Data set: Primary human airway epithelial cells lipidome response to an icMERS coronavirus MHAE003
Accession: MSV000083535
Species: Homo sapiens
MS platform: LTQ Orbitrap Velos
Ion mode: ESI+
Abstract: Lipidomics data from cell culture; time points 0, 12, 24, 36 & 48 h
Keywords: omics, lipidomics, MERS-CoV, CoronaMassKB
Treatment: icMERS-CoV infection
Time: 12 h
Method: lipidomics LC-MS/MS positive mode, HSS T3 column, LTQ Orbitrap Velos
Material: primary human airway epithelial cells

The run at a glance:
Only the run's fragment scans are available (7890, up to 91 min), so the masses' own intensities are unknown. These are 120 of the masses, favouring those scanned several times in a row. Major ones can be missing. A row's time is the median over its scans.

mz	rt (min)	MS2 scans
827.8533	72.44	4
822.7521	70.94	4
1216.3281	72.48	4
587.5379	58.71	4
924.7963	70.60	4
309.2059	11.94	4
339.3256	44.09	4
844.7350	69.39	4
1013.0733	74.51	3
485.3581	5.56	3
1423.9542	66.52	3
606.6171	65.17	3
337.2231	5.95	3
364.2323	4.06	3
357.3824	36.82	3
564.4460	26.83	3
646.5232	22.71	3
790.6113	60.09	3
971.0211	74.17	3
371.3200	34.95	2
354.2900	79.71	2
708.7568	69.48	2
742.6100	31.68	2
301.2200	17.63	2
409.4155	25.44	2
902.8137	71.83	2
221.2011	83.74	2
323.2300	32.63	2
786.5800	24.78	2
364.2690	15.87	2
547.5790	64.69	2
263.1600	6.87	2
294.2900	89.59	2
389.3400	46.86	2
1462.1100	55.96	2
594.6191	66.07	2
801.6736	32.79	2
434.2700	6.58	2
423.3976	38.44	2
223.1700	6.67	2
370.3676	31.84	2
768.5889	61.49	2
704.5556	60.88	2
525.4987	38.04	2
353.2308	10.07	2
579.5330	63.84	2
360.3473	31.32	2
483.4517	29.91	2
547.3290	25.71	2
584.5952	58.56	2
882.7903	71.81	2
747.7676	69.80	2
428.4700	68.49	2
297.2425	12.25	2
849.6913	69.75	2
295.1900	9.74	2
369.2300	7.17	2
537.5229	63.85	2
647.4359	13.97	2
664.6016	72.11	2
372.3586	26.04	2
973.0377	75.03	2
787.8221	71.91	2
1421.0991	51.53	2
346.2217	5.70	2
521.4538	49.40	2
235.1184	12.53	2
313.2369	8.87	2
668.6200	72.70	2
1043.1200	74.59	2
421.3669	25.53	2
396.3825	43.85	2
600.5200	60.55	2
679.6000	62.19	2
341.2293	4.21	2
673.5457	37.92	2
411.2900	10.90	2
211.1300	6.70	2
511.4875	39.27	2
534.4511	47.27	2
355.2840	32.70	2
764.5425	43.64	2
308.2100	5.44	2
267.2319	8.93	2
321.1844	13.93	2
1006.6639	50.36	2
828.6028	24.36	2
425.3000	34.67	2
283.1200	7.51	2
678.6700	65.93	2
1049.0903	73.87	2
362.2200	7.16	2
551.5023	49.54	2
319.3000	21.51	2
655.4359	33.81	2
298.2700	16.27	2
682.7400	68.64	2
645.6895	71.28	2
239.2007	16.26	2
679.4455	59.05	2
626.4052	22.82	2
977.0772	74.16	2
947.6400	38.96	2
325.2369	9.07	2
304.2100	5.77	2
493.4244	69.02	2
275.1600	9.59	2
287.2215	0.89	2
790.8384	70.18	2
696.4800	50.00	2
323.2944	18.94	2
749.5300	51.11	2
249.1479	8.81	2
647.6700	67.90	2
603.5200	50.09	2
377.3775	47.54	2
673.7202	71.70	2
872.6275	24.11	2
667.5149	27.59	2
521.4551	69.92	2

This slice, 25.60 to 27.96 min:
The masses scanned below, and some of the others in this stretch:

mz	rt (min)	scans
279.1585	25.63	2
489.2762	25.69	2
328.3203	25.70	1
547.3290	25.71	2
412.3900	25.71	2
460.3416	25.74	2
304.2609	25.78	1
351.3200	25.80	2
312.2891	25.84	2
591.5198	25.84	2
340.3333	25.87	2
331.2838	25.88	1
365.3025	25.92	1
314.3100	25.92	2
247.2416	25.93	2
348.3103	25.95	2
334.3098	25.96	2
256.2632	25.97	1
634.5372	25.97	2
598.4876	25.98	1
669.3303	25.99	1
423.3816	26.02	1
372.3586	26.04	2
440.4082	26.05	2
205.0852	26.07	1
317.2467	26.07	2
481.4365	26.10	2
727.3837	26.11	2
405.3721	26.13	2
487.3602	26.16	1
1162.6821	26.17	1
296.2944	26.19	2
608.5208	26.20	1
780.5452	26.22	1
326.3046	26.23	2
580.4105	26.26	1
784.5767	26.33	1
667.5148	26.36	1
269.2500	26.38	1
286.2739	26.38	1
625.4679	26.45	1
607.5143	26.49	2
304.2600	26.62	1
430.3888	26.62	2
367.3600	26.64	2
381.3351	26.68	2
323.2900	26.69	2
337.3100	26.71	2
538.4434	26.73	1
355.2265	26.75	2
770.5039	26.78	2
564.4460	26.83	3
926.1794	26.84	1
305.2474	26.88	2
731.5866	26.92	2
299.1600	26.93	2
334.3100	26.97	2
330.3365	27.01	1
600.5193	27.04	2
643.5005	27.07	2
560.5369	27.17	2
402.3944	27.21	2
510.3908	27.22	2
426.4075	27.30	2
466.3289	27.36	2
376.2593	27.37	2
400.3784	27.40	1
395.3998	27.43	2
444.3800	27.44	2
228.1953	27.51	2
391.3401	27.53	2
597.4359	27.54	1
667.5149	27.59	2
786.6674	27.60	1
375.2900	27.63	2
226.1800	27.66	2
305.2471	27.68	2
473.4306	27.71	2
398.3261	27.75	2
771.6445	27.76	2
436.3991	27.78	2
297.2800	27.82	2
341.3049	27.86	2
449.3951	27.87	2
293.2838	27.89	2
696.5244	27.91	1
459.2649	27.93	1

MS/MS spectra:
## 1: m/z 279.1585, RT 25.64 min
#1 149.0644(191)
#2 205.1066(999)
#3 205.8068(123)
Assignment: The ion is C16H23O4+. A better scan would help confirm this. Much of the strong signal is not assigned to this ion.

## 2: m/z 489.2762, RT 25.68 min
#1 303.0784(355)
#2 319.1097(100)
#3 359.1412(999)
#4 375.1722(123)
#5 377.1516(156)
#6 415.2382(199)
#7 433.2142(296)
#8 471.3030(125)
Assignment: Precursor loses C4H8 to 433.2142. Tentative formulas, best first: C28H42O5P+, score 0.21.

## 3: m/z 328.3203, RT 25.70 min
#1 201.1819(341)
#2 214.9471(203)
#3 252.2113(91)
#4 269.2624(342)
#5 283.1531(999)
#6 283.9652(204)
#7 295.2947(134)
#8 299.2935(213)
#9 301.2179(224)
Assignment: The ion is C20H42NO2+. Much of the strong signal is not assigned to this ion.

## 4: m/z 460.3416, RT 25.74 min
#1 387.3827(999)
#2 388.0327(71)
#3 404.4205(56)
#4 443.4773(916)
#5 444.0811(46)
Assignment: The ion is C28H46NO4+. A better scan would help confirm this. Much of the strong signal is not assigned to this ion.

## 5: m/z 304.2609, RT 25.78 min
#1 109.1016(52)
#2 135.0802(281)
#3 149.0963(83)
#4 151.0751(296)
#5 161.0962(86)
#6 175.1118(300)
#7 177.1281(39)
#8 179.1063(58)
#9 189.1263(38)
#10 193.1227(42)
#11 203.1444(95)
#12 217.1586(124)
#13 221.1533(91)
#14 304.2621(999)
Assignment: Ion formula probably C18H35NNaO+. This ion alone may not settle the call.

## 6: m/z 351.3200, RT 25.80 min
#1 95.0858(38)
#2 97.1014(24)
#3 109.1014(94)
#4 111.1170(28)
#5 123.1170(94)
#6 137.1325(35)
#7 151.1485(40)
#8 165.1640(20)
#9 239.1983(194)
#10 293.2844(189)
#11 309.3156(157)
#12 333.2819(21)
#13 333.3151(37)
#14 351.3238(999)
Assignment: By mass alone: 151.1485 C11H19+, 137.1325 C10H17+, 123.1170 C9H15+, 111.1170 C8H15+, 109.1014 C8H13+, 97.1014 C7H13+, 95.0858 C7H11+.

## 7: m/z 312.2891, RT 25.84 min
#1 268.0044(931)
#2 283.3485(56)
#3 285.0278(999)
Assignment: The ion is C19H38NO2+. Much of the strong signal is not assigned to this ion.

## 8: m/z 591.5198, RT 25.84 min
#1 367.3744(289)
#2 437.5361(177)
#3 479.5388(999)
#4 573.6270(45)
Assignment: Reads as inorganic or metal-containing ion.

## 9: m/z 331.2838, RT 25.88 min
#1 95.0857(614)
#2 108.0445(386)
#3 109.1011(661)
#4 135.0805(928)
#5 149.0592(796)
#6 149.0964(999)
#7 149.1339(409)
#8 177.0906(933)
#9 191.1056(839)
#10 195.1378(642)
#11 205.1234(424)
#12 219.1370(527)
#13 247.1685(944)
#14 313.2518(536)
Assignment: C19H39O4+; most likely C19H38O4 as [M+H]+. No structure assigned.

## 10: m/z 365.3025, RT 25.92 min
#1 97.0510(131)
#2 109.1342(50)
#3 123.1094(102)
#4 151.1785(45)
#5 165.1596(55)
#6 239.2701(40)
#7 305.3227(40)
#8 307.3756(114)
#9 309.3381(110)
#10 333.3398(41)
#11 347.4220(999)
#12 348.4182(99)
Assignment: Ion formula probably C23H41O3+. A better scan would help confirm this. Much of the strong signal is not assigned to this ion.

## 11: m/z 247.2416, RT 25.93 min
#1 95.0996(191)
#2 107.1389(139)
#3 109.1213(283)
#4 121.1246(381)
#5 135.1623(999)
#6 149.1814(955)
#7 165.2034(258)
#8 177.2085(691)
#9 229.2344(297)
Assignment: The ion is C18H31+. A better scan would help confirm this. Much of the strong signal is not assigned to this ion.

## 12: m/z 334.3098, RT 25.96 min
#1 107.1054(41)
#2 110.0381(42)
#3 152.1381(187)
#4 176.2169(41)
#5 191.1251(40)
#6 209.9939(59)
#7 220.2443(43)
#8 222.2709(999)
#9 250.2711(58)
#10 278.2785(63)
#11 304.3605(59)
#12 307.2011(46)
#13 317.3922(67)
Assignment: The ion is C22H40NO+. A better scan would help confirm this. Much of the strong signal is not assigned to this ion.

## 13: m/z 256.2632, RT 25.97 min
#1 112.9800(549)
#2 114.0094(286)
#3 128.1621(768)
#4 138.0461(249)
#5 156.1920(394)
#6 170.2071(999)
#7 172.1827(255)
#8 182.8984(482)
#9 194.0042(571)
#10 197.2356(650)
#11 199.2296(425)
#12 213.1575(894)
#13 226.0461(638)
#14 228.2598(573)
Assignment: Ion formula probably C16H34NO+. Much of the strong signal is not assigned to this ion.

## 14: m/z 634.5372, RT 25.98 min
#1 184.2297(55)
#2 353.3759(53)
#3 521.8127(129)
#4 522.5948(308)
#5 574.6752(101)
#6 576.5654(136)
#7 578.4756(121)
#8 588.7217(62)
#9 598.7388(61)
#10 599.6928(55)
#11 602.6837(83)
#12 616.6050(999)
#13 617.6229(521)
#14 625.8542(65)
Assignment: Reads as inorganic or metal-containing ion.

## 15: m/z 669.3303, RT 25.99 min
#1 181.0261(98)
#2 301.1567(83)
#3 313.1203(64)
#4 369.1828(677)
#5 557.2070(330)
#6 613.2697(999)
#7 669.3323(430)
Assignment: Precursor loses C4H8 to 613.2697. Tentative formulas, best first: C34H55O9P2+, score 0.26; C41H46N2NaO5+, score 0.16.

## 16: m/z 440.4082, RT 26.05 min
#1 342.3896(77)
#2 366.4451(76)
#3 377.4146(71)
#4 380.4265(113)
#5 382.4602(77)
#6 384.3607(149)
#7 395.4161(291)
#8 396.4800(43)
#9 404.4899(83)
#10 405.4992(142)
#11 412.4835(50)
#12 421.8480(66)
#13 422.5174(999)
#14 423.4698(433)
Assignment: Ion formula probably C27H54NO3+. A better scan would help confirm this. Much of the strong signal is not assigned to this ion.

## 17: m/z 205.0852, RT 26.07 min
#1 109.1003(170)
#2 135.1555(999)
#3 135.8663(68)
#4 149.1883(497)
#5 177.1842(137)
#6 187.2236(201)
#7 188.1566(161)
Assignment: The ion is C12H13O3+. A better scan would help confirm this. Much of the strong signal is not assigned to this ion.

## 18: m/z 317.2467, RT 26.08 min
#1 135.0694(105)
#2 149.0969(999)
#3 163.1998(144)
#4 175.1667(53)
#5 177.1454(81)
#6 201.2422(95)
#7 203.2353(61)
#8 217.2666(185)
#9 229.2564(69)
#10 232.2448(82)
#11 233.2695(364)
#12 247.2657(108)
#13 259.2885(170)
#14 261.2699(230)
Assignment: Ion formula probably C21H33O2+. Much of the strong signal is not assigned to this ion.

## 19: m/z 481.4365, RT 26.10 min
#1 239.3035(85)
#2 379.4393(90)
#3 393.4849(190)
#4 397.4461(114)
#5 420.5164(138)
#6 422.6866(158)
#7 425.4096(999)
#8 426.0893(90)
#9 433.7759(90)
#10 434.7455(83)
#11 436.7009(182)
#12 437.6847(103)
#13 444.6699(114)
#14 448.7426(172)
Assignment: Ion formula probably C29H57N2O3+. This ion alone may not settle the call.

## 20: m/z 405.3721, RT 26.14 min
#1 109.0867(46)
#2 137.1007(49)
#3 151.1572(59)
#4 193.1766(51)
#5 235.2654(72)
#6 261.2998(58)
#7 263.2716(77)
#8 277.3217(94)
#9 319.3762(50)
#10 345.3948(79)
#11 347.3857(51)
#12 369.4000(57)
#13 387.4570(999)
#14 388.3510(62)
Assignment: Ion formula probably C27H49O2+. A better scan would help confirm this. Much of the strong signal is not assigned to this ion.

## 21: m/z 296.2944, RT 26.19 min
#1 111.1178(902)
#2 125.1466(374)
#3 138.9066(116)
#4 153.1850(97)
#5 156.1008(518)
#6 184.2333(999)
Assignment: Ion formula probably C19H38NO+. Much of the strong signal is not assigned to this ion.

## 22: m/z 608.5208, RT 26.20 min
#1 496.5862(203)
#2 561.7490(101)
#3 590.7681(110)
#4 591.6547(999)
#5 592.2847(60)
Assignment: Reads as inorganic or metal-containing ion.

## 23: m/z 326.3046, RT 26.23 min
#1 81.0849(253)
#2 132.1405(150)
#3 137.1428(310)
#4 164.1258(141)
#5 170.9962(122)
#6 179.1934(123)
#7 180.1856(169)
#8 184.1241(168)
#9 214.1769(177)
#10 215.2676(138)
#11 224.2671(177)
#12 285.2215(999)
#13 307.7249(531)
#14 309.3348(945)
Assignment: The ion is C20H40NO2+. Much of the strong signal is not assigned to this ion.

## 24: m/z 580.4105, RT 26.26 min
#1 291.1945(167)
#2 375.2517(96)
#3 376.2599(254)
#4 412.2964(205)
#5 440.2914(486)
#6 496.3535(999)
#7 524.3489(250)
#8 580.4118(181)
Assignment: Ion formula probably C35H54N3O4+.
Peak assignments: 580.4118 C35H54N3O4+ precursor; 524.3489 C31H46N3O4+ (C4H8 lost); 496.3535 C30H46N3O3+ (C5H8O lost); 440.2914 C26H38N3O3+ (C9H16O lost); 412.2964 C25H38N3O2+ (C10H16O2 lost); 376.2599 C21H34N3O3+

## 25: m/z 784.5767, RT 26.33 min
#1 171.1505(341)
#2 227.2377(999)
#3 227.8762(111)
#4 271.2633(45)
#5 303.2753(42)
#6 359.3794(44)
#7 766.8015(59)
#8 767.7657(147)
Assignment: Tentatively CCCCCCCCCCCC(=O)OCCOCCOCCOCCOCCOCCOCCOCCOCCOCCOC(=O)CCCCCCC or a related isomer (C40H78O13, [M+NH4]+). Class: Glycerolipids. A better scan would help confirm this.
Peak assignments: 271.2633 C17H35O2+; 227.2377 C15H31O+

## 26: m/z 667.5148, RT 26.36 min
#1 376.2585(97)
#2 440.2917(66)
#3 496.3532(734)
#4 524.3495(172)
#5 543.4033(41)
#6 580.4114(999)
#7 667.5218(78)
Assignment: Tentative formulas, best first: C40H67N4O4+, score 0.09.

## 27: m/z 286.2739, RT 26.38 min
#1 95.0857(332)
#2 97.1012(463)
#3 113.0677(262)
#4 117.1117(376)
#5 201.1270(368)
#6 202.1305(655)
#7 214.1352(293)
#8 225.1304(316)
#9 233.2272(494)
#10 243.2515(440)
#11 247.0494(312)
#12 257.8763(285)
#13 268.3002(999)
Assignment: Ion formula probably C17H36NO2+.

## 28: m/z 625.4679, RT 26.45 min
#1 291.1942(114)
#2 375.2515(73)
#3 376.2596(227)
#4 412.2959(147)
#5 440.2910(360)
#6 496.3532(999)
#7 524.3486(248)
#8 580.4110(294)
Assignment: Precursor loses C2H7N to 580.4110. Tentative formulas, best first: C37H61N4O4+, score 0.16.

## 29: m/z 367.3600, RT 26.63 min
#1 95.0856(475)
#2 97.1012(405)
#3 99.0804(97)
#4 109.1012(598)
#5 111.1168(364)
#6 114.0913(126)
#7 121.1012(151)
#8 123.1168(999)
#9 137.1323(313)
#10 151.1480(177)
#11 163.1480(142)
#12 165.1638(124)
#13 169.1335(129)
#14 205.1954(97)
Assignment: By mass alone: 165.1638 C12H21+, 163.1480 C12H19+, 151.1480 C11H19+, 137.1323 C10H17+, 123.1168 C9H15+, 121.1012 C9H13+, 114.0913 C6H12NO+, 111.1168 C8H15+, 109.1012 C8H13+, 99.0804 C6H11O+, 97.1012 C7H13+, 95.0856 C7H11+.

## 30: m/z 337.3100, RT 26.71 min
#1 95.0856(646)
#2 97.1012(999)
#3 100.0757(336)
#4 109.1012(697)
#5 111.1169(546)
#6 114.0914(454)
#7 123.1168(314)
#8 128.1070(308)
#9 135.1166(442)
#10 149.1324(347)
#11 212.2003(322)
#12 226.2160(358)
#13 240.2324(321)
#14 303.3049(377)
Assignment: Ion formula probably C22H41O2+.
Peak assignments: 149.1324 C11H17+ (C11H24O2 lost); 135.1166 C10H15+; 123.1168 C9H15+; 111.1169 C8H15+; 109.1012 C8H13+; 97.1012 C7H13+; 95.0856 C7H11+

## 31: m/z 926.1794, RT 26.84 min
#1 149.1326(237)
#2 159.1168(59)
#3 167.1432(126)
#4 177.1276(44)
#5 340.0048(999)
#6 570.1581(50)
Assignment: By mass alone: 167.1432 C11H19O+, 159.1168 C12H15+, 149.1326 C11H17+.

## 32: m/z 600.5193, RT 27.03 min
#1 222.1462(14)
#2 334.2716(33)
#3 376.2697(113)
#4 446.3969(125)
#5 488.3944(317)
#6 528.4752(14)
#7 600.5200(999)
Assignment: Tentative formulas, best first: C35H70NO6+, score 0.81. Assuming C35H70NO6+: peaks explained: 488.3944 C27H54NO6+, 376.2697 C19H38NO6+.

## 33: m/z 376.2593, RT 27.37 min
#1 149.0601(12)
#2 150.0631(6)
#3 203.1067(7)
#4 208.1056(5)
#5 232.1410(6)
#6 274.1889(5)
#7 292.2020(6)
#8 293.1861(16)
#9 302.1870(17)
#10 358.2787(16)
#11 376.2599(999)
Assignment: [M+H]+ of C21H33N3O3; best candidate, uncertain: CC(C)(C)C(=O)Nc1cc(NC(=O)C(C)(C)C)cc(NC(=O)C(C)(C)C)c1.
Possible structures for C21H33N3O3 [M+H]+ (probability): 66% CC(C)(C)C(=O)Nc1cc(NC(=O)C(C)(C)C)cc(NC(=O)C(C)(C)C)c1; 34% something else
Peak assignments: 376.2599 C21H34N3O3+ precursor; 302.1870 C17H24N3O2+ (C4H10O lost); 293.1861 C16H25N2O3+ (C5H9N lost); 292.2020 C16H26N3O2+ (C5H8O lost); 203.1067 C13H15O2+ (C8H19N3O lost); 149.0601 C9H9O2+

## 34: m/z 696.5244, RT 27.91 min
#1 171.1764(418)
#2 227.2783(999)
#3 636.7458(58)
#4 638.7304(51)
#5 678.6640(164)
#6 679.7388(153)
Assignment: Reads as inorganic or metal-containing ion.

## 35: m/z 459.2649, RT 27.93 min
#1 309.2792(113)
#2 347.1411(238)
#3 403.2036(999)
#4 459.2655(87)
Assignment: Ion formula probably C27H40O4P+.
Peak assignments: 459.2655 C27H40O4P+ precursor; 403.2036 C23H32O4P+ (C4H8 lost); 347.1411 C19H24O4P+ (C8H16 lost)

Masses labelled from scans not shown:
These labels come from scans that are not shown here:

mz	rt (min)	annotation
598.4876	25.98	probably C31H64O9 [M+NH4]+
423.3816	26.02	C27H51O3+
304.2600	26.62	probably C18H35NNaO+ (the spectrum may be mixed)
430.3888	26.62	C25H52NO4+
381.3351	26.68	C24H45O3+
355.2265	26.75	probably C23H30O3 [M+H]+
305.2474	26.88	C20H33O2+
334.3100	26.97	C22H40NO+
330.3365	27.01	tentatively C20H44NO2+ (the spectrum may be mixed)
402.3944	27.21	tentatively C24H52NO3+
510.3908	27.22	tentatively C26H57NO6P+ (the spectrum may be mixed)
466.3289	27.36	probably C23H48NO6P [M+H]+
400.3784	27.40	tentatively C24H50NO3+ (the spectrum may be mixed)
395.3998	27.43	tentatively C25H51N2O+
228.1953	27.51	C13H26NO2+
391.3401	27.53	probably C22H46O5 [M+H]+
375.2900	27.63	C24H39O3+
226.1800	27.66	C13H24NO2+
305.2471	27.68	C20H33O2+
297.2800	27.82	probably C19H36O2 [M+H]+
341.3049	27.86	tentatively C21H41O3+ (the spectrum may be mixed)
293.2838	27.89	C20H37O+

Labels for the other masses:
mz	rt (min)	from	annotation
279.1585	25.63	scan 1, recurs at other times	probably C16H23O4+ (the spectrum may be mixed) (perhaps background, or a peak's tail)
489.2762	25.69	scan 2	not assigned
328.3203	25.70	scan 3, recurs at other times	probably C20H42NO2+ (the spectrum may be mixed) (perhaps background, or a peak's tail)
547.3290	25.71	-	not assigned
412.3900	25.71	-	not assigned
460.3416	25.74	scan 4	probably C28H46NO4+ (the spectrum may be mixed)
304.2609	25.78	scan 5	tentatively C18H35NNaO+
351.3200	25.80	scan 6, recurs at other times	not assigned (perhaps background, or a peak's tail)
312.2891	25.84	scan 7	probably C19H38NO2+ (the spectrum may be mixed)
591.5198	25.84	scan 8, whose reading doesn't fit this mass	not assigned
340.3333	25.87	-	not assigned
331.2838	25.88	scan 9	probably C19H38O4 [M+H]+
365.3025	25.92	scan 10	tentatively C23H41O3+ (the spectrum may be mixed)
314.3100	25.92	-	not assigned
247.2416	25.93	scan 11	probably C18H31+ (the spectrum may be mixed)
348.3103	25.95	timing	probably [M+NH4]+ of the molecule that gives 331.2838 (C19H38O4)
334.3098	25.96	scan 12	probably C22H40NO+ (the spectrum may be mixed)
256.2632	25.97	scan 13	tentatively C16H34NO+ (the spectrum may be mixed)
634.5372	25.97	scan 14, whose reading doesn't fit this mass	not assigned
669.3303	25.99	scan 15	not assigned
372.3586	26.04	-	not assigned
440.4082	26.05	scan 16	tentatively C27H54NO3+ (the spectrum may be mixed)
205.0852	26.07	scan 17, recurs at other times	probably C12H13O3+ (the spectrum may be mixed) (perhaps background, or a peak's tail)
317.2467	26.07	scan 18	tentatively C21H33O2+ (the spectrum may be mixed)
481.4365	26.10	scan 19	tentatively C29H57N2O3+
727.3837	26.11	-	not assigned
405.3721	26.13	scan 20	tentatively C27H49O2+ (the spectrum may be mixed)
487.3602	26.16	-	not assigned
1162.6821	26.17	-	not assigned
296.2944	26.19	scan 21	tentatively C19H38NO+ (the spectrum may be mixed)
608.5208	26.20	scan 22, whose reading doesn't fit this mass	not assigned
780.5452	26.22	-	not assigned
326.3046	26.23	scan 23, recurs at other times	probably C20H40NO2+ (the spectrum may be mixed) (perhaps background, or a peak's tail)
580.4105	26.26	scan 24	tentatively C35H54N3O4+
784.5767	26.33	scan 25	tentatively CCCCCCCCCCCC(=O)OCCOCCOCCOCCOCCOCCOCCOCCOCCOCCOC(=O)CCCCCCC or an isomer, C40H78O13 [M+NH4]+, usually a lab contaminant
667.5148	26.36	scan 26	not assigned
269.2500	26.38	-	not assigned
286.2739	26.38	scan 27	tentatively C17H36NO2+
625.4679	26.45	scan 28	not assigned
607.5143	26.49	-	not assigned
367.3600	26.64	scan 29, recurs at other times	not assigned (perhaps background, or a peak's tail)
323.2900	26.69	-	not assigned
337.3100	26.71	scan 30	tentatively C22H41O2+
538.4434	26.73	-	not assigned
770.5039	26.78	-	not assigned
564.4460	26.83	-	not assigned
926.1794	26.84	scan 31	not assigned
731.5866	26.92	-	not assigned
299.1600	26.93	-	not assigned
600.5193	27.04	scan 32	not assigned
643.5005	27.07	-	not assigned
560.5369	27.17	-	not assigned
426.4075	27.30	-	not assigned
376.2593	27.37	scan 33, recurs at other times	tentatively CC(C)(C)C(=O)Nc1cc(NC(=O)C(C)(C)C)cc(NC(=O)C(C)(C)C)c1, C21H33N3O3 [M+H]+, usually a lab contaminant (perhaps background, or a peak's tail)
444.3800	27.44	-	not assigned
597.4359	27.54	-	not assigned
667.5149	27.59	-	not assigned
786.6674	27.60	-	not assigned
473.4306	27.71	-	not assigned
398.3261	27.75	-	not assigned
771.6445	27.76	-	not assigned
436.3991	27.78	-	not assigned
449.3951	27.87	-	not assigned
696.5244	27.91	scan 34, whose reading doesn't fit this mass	not assigned
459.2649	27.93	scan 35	tentatively C27H40O4P+

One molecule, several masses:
- At 25.88 min, 2 masses probably come from one molecule, C19H38O4: 331.2838 [M+H]+ and 348.3103 [M+NH4]+.